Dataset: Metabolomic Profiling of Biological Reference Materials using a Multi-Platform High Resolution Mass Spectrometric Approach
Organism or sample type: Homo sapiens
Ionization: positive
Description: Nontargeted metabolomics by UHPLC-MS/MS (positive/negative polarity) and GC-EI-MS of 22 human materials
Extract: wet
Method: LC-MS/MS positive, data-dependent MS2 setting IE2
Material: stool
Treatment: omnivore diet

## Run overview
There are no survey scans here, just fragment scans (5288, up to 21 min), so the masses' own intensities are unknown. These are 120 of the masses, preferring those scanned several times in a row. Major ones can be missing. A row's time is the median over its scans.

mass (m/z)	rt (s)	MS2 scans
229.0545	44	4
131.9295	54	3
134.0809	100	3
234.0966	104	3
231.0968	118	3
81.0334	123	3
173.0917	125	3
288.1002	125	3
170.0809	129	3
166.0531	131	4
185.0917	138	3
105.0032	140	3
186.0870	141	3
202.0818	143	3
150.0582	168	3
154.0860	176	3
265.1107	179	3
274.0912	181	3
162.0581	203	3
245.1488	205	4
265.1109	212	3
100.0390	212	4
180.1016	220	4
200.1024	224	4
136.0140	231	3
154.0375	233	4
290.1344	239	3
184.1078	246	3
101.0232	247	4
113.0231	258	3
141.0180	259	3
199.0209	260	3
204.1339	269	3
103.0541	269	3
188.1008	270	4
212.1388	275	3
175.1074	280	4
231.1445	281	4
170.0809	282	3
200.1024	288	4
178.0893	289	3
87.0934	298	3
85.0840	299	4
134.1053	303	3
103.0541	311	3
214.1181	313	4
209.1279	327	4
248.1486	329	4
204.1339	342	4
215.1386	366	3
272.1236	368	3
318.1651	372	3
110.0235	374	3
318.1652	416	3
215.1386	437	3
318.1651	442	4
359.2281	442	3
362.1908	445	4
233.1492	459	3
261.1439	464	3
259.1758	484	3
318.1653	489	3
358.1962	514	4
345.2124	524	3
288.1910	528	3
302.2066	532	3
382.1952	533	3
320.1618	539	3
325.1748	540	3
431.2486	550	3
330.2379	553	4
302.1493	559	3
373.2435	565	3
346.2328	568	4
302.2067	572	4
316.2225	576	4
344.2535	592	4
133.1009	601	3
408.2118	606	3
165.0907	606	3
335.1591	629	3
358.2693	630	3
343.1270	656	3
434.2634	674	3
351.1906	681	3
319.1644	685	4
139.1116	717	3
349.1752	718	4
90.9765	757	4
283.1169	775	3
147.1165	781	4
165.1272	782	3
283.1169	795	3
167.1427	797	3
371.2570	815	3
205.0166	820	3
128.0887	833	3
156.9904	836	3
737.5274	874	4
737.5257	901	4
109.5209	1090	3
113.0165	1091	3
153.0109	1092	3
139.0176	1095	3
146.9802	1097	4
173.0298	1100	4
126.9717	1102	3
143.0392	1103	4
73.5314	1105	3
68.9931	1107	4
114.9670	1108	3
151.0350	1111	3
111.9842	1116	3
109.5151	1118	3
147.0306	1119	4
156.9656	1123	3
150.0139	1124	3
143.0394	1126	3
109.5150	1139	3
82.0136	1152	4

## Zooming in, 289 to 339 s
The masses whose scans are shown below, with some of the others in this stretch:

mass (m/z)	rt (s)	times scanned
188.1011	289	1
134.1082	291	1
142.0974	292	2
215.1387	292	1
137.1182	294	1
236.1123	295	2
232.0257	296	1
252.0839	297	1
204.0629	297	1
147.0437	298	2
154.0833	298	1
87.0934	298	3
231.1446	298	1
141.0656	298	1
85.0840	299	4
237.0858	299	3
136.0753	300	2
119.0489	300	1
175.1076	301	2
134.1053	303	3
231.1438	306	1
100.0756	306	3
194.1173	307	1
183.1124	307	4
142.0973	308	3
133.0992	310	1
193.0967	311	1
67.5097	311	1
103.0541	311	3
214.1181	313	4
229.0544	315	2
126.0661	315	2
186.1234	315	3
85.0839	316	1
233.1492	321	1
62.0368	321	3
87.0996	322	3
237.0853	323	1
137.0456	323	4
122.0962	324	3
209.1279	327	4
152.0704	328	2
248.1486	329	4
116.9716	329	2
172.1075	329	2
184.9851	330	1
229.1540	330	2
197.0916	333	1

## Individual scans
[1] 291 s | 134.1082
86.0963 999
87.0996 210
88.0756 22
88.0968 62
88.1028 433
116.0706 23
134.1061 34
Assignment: C6H14NO2+; most likely C6H13NO2 as [M+H]+. No structure assigned. What was isolated is the M+2 isotope of that ion.

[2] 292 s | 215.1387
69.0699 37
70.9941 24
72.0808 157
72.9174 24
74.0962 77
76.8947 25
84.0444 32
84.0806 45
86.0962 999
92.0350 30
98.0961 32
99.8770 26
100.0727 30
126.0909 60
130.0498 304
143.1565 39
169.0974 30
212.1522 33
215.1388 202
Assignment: C10H19N2O3+; most likely C10H18N2O3 as [M+H]+. No structure assigned.
Assigned peaks: 215.1388 = precursor; 130.0498 = C5H8NO3+ (loss of C5H11N); 126.0909 = C7H12NO+ (loss of C3H7NO2); 86.0962 = C5H12N+; 84.0806 = C5H10N+; 74.0962 = C4H12N+; 72.0808 = C4H10N+

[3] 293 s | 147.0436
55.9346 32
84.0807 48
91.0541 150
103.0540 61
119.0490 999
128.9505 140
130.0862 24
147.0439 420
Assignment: Composition C9H7O2+; not identified further. Possibly formed in the source.
Assigned peaks: 147.0439 = precursor; 119.0490 = C8H7O+ (loss of CO); 103.0540 = C8H7+ (loss of CO2); 91.0541 = C7H7+ (loss of C2O2)

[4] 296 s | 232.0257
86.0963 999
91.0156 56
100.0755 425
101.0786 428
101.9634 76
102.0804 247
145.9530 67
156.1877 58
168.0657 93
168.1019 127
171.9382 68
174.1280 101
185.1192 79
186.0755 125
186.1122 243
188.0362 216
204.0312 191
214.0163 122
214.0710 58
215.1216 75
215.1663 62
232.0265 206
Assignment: Neutral losses: H2O to 214.0163, CO to 204.0312, CO2 to 188.0362. Fragments with one fitting formula: 168.0657 C8H10NO3+. Formula: undetermined. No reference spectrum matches.

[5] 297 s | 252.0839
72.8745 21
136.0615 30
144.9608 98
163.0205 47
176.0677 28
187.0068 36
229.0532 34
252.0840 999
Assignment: Ion formula probably C10H15NNaO5+. This ion alone may not settle the call.

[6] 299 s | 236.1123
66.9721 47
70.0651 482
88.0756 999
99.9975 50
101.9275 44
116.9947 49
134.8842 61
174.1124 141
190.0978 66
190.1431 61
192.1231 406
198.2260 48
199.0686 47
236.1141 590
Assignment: Neutral losses: CO2 to 192.1231. Formula candidates: C9H18NO6+, score 0.80. Top candidate: [M+H]+ of C9H17NO6. Under C9H18NO6+: peaks explained: 192.1231 C8H18NO4+, 174.1124 C8H16NO3+, 88.0756 C4H10NO+, 70.0651 C4H8N+. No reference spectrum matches.

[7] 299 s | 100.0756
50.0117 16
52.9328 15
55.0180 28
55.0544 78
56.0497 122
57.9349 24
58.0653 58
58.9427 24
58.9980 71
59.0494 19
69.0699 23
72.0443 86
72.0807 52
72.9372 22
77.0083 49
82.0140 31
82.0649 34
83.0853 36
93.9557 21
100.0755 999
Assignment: Composition C5H10NO+; not identified further.
Assigned peaks: 100.0755 = precursor; 82.0649 = C5H8N+ (loss of H2O); 72.0807 = C4H10N+ (loss of CO); 72.0443 = C3H6NO+ (loss of C2H4); 59.0494 = C3H7O+ (loss of C2H3N); 58.0653 = C3H8N+ (loss of C2H2O); 56.0497 = C3H6N+ (loss of C2H4O); 55.0544 = C4H7+ (loss of CH3NO); 55.0180 = C3H3O+ (loss of C2H7N)

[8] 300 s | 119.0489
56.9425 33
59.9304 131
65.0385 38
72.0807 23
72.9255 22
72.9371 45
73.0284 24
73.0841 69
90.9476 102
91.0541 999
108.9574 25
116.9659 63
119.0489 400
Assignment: Composition C8H7O+; not identified further. Possibly formed in the source.
Assigned peaks: 119.0489 = precursor; 91.0541 = C7H7+ (loss of CO)

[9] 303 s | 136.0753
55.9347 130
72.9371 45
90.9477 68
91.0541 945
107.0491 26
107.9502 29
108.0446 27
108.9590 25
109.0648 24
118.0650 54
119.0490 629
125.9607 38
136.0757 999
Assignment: Composition C8H10NO+; not identified further. Possibly formed in the source.
Assigned peaks: 136.0757 = precursor; 119.0490 = C8H7O+ (loss of NH3); 118.0650 = C8H8N+ (loss of H2O); 91.0541 = C7H7+ (loss of CH3NO)

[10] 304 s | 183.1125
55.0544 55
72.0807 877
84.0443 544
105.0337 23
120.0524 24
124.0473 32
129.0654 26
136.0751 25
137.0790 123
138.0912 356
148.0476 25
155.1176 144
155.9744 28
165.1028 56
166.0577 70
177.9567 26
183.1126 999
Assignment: Composition C9H15N2O2+; not identified further.
Assigned peaks: 183.1126 = precursor; 165.1028 = C9H13N2O+ (loss of H2O); 155.1176 = C8H15N2O+ (loss of CO); 138.0912 = C8H12NO+ (loss of CH3NO); 84.0443 = C4H6NO+ (loss of C5H9NO); 72.0807 = C4H10N+; 55.0544 = C4H7+

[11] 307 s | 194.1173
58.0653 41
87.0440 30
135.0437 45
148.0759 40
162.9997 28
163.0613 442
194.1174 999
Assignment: Composition C11H16NO2+; not identified further.

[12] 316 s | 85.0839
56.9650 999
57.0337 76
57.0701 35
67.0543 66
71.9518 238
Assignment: Ion formula probably C5H10N+. What was isolated is the M+1 isotope of that ion.

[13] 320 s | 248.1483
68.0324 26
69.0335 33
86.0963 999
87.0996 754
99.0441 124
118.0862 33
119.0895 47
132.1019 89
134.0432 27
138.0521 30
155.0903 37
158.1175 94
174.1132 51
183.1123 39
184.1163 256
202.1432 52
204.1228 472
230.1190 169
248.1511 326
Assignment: C11H22NO5+; most likely C11H21NO5 as [M+H]+. No structure assigned.
Assigned peaks: 248.1511 = precursor; 204.1228 = C9H18NO4+ (loss of C2H4O); 202.1432 = C10H20NO3+ (loss of CH2O2); 158.1175 = C8H16NO2+ (loss of C3H6O3); 132.1019 = C6H14NO2+; 99.0441 = C5H7O2+; 86.0963 = C5H12N+

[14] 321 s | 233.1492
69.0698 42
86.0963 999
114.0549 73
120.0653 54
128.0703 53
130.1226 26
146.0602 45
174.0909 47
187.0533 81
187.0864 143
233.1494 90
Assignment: C10H21N2O4+; most likely C10H20N2O4 as [M+H]+. No structure assigned.
Assigned peaks: 233.1494 = precursor; 128.0703 = C6H10NO2+; 120.0653 = C4H10NO3+; 114.0549 = C5H8NO2+; 86.0963 = C5H12N+; 69.0698 = C5H9+
Ranked candidates for C10H20N2O4 [M+H]+: Ile-Thr, CCC(C)C(N)C(=O)NC(C(=O)O)C(C)O 0.14; other 0.86

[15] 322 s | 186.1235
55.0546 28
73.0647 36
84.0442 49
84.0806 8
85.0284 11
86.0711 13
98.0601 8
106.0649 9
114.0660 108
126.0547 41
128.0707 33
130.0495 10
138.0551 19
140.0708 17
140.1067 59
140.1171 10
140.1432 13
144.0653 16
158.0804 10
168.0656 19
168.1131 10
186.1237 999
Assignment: Composition C8H16N3O2+; not identified further.
Assigned peaks: 186.1237 = precursor; 168.1131 = C8H14N3O+ (loss of H2O); 140.1171 = C7H14N3+ (loss of CH2O2); 140.0708 = C7H10NO2+ (loss of CH6N2); 128.0707 = C6H10NO2+ (loss of C2H6N2); 126.0547 = C6H8NO2+ (loss of C2H8N2); 114.0660 = C4H8N3O+ (loss of C4H8O); 106.0649 = C7H8N+; 98.0601 = C5H8NO+ (loss of C3H8N2O); 86.0711 = C3H8N3+; 85.0284 = C4H5O2+; 84.0806 = C5H10N+; 84.0442 = C4H6NO+; 73.0647 = C4H9O+; 55.0546 = C4H7+

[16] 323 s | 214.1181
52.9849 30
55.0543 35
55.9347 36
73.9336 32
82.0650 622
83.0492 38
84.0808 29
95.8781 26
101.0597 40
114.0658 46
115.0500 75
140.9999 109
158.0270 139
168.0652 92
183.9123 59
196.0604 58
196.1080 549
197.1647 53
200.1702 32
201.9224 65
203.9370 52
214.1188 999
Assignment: Composition C9H16N3O3+; not identified further.
Assigned peaks: 214.1188 = precursor; 196.1080 = C9H14N3O2+ (loss of H2O); 168.0652 = C8H10NO3+ (loss of CH6N2); 115.0500 = C4H7N2O2+ (loss of C5H9NO); 114.0658 = C4H8N3O+; 101.0597 = C5H9O2+; 84.0808 = C5H10N+; 83.0492 = C5H7O+; 82.0650 = C5H8N+; 55.0543 = C4H7+

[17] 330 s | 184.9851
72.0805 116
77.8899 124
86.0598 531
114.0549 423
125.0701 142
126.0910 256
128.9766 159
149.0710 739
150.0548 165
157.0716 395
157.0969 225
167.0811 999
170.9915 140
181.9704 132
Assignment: Formula: undetermined. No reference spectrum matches.

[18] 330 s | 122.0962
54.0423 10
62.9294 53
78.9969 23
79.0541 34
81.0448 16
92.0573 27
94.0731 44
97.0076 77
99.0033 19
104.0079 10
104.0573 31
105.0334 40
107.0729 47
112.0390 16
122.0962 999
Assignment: C8H12N+; most likely C8H11N as [M+H]+. No structure assigned.

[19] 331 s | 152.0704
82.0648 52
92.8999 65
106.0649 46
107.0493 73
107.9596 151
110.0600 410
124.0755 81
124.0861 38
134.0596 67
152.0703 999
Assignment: Tentatively Acetaminophen, CC(=O)Nc1ccc(O)cc1 or a related isomer (C8H9NO2, [M+H]+).
Assigned peaks: 152.0703 = precursor; 134.0596 = C8H8NO+ (loss of H2O); 124.0755 = C7H10NO+ (loss of CO); 110.0600 = C6H8NO+ (loss of C2H2O); 107.0493 = C7H7O+ (loss of CH3NO); 106.0649 = C7H8N+ (loss of CH2O2); 82.0648 = C5H8N+ (loss of C3H2O2)
Ranked candidates for C8H9NO2 [M+H]+: Acetaminophen, CC(=O)Nc1ccc(O)cc1 0.35; other 0.65

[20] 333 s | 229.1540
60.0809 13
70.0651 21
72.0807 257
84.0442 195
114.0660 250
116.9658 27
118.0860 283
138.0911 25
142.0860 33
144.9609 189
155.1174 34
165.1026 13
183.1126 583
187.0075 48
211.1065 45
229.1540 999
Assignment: C11H21N2O3+; most likely C11H20N2O3 as [M+H]+. No structure assigned.
Assigned peaks: 229.1540 = precursor; 183.1126 = C9H15N2O2+ (loss of C2H6O); 155.1174 = C8H15N2O+ (loss of C3H6O2); 142.0860 = C7H12NO2+ (loss of C4H9NO); 138.0911 = C8H12NO+ (loss of C3H9NO2); 118.0860 = C5H12NO2+; 84.0442 = C4H6NO+; 72.0807 = C4H10N+

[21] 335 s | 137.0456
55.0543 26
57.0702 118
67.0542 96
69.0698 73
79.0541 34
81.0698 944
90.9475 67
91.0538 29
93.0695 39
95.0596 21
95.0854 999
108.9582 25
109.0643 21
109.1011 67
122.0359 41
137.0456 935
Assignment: C5H5N4O+; most likely C5H4N4O as [M+H]+. No structure assigned. Some main peaks are unassigned, so the spectrum may be mixed.

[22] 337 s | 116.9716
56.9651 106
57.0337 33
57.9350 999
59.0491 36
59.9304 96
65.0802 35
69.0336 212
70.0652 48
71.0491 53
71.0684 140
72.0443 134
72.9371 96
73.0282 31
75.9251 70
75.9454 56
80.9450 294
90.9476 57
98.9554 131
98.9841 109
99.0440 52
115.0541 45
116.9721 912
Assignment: Likely inorganic or metal-containing ion.

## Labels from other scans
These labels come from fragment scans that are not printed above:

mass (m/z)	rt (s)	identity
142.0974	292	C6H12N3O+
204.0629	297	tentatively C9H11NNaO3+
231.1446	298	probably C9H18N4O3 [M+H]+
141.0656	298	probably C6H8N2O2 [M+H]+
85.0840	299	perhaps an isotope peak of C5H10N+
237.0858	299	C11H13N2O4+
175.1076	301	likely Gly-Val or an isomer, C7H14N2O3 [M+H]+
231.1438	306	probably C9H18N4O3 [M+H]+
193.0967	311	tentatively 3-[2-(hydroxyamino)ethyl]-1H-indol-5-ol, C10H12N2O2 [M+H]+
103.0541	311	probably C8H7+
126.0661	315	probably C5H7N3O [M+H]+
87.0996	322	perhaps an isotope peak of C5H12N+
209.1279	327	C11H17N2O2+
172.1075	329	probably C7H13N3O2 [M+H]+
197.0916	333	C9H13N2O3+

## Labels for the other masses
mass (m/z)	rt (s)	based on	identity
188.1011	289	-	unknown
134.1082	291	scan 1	perhaps an isotope peak of C6H14NO2+
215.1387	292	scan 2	probably C10H18N2O3 [M+H]+
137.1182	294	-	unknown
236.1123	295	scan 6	unknown
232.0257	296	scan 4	unknown
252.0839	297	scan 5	tentatively C10H15NNaO5+
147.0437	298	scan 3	C9H7O2+
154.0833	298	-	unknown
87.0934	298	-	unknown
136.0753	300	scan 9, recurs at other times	C8H10NO+ (perhaps background, or a peak's tail)
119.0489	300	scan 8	C8H7O+
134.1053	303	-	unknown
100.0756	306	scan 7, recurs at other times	C5H10NO+ (perhaps background, or a peak's tail)
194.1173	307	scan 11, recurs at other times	probably C11H16NO2+ (perhaps background, or a peak's tail)
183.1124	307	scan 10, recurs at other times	C9H15N2O2+ (perhaps background, or a peak's tail)
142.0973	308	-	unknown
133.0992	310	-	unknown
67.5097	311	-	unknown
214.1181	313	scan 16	C9H16N3O3+
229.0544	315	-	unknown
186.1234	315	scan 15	C8H16N3O2+
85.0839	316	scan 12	perhaps an isotope peak of C5H10N+
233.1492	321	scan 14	probably C10H20N2O4 [M+H]+
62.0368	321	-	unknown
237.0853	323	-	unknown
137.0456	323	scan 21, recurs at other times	probably C5H4N4O [M+H]+ (the spectrum may be mixed) (perhaps background, or a peak's tail)
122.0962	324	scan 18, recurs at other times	probably C8H11N [M+H]+ (perhaps background, or a peak's tail)
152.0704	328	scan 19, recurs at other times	tentatively Acetaminophen or an isomer, C8H9NO2 [M+H]+ (perhaps background, or a peak's tail)
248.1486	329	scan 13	probably C11H21NO5 [M+H]+
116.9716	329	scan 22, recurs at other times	probably an inorganic or metal-containing ion (perhaps background, or a peak's tail)
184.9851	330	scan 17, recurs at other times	unknown (perhaps background, or a peak's tail)
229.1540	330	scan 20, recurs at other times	probably C11H20N2O3 [M+H]+ (perhaps background, or a peak's tail)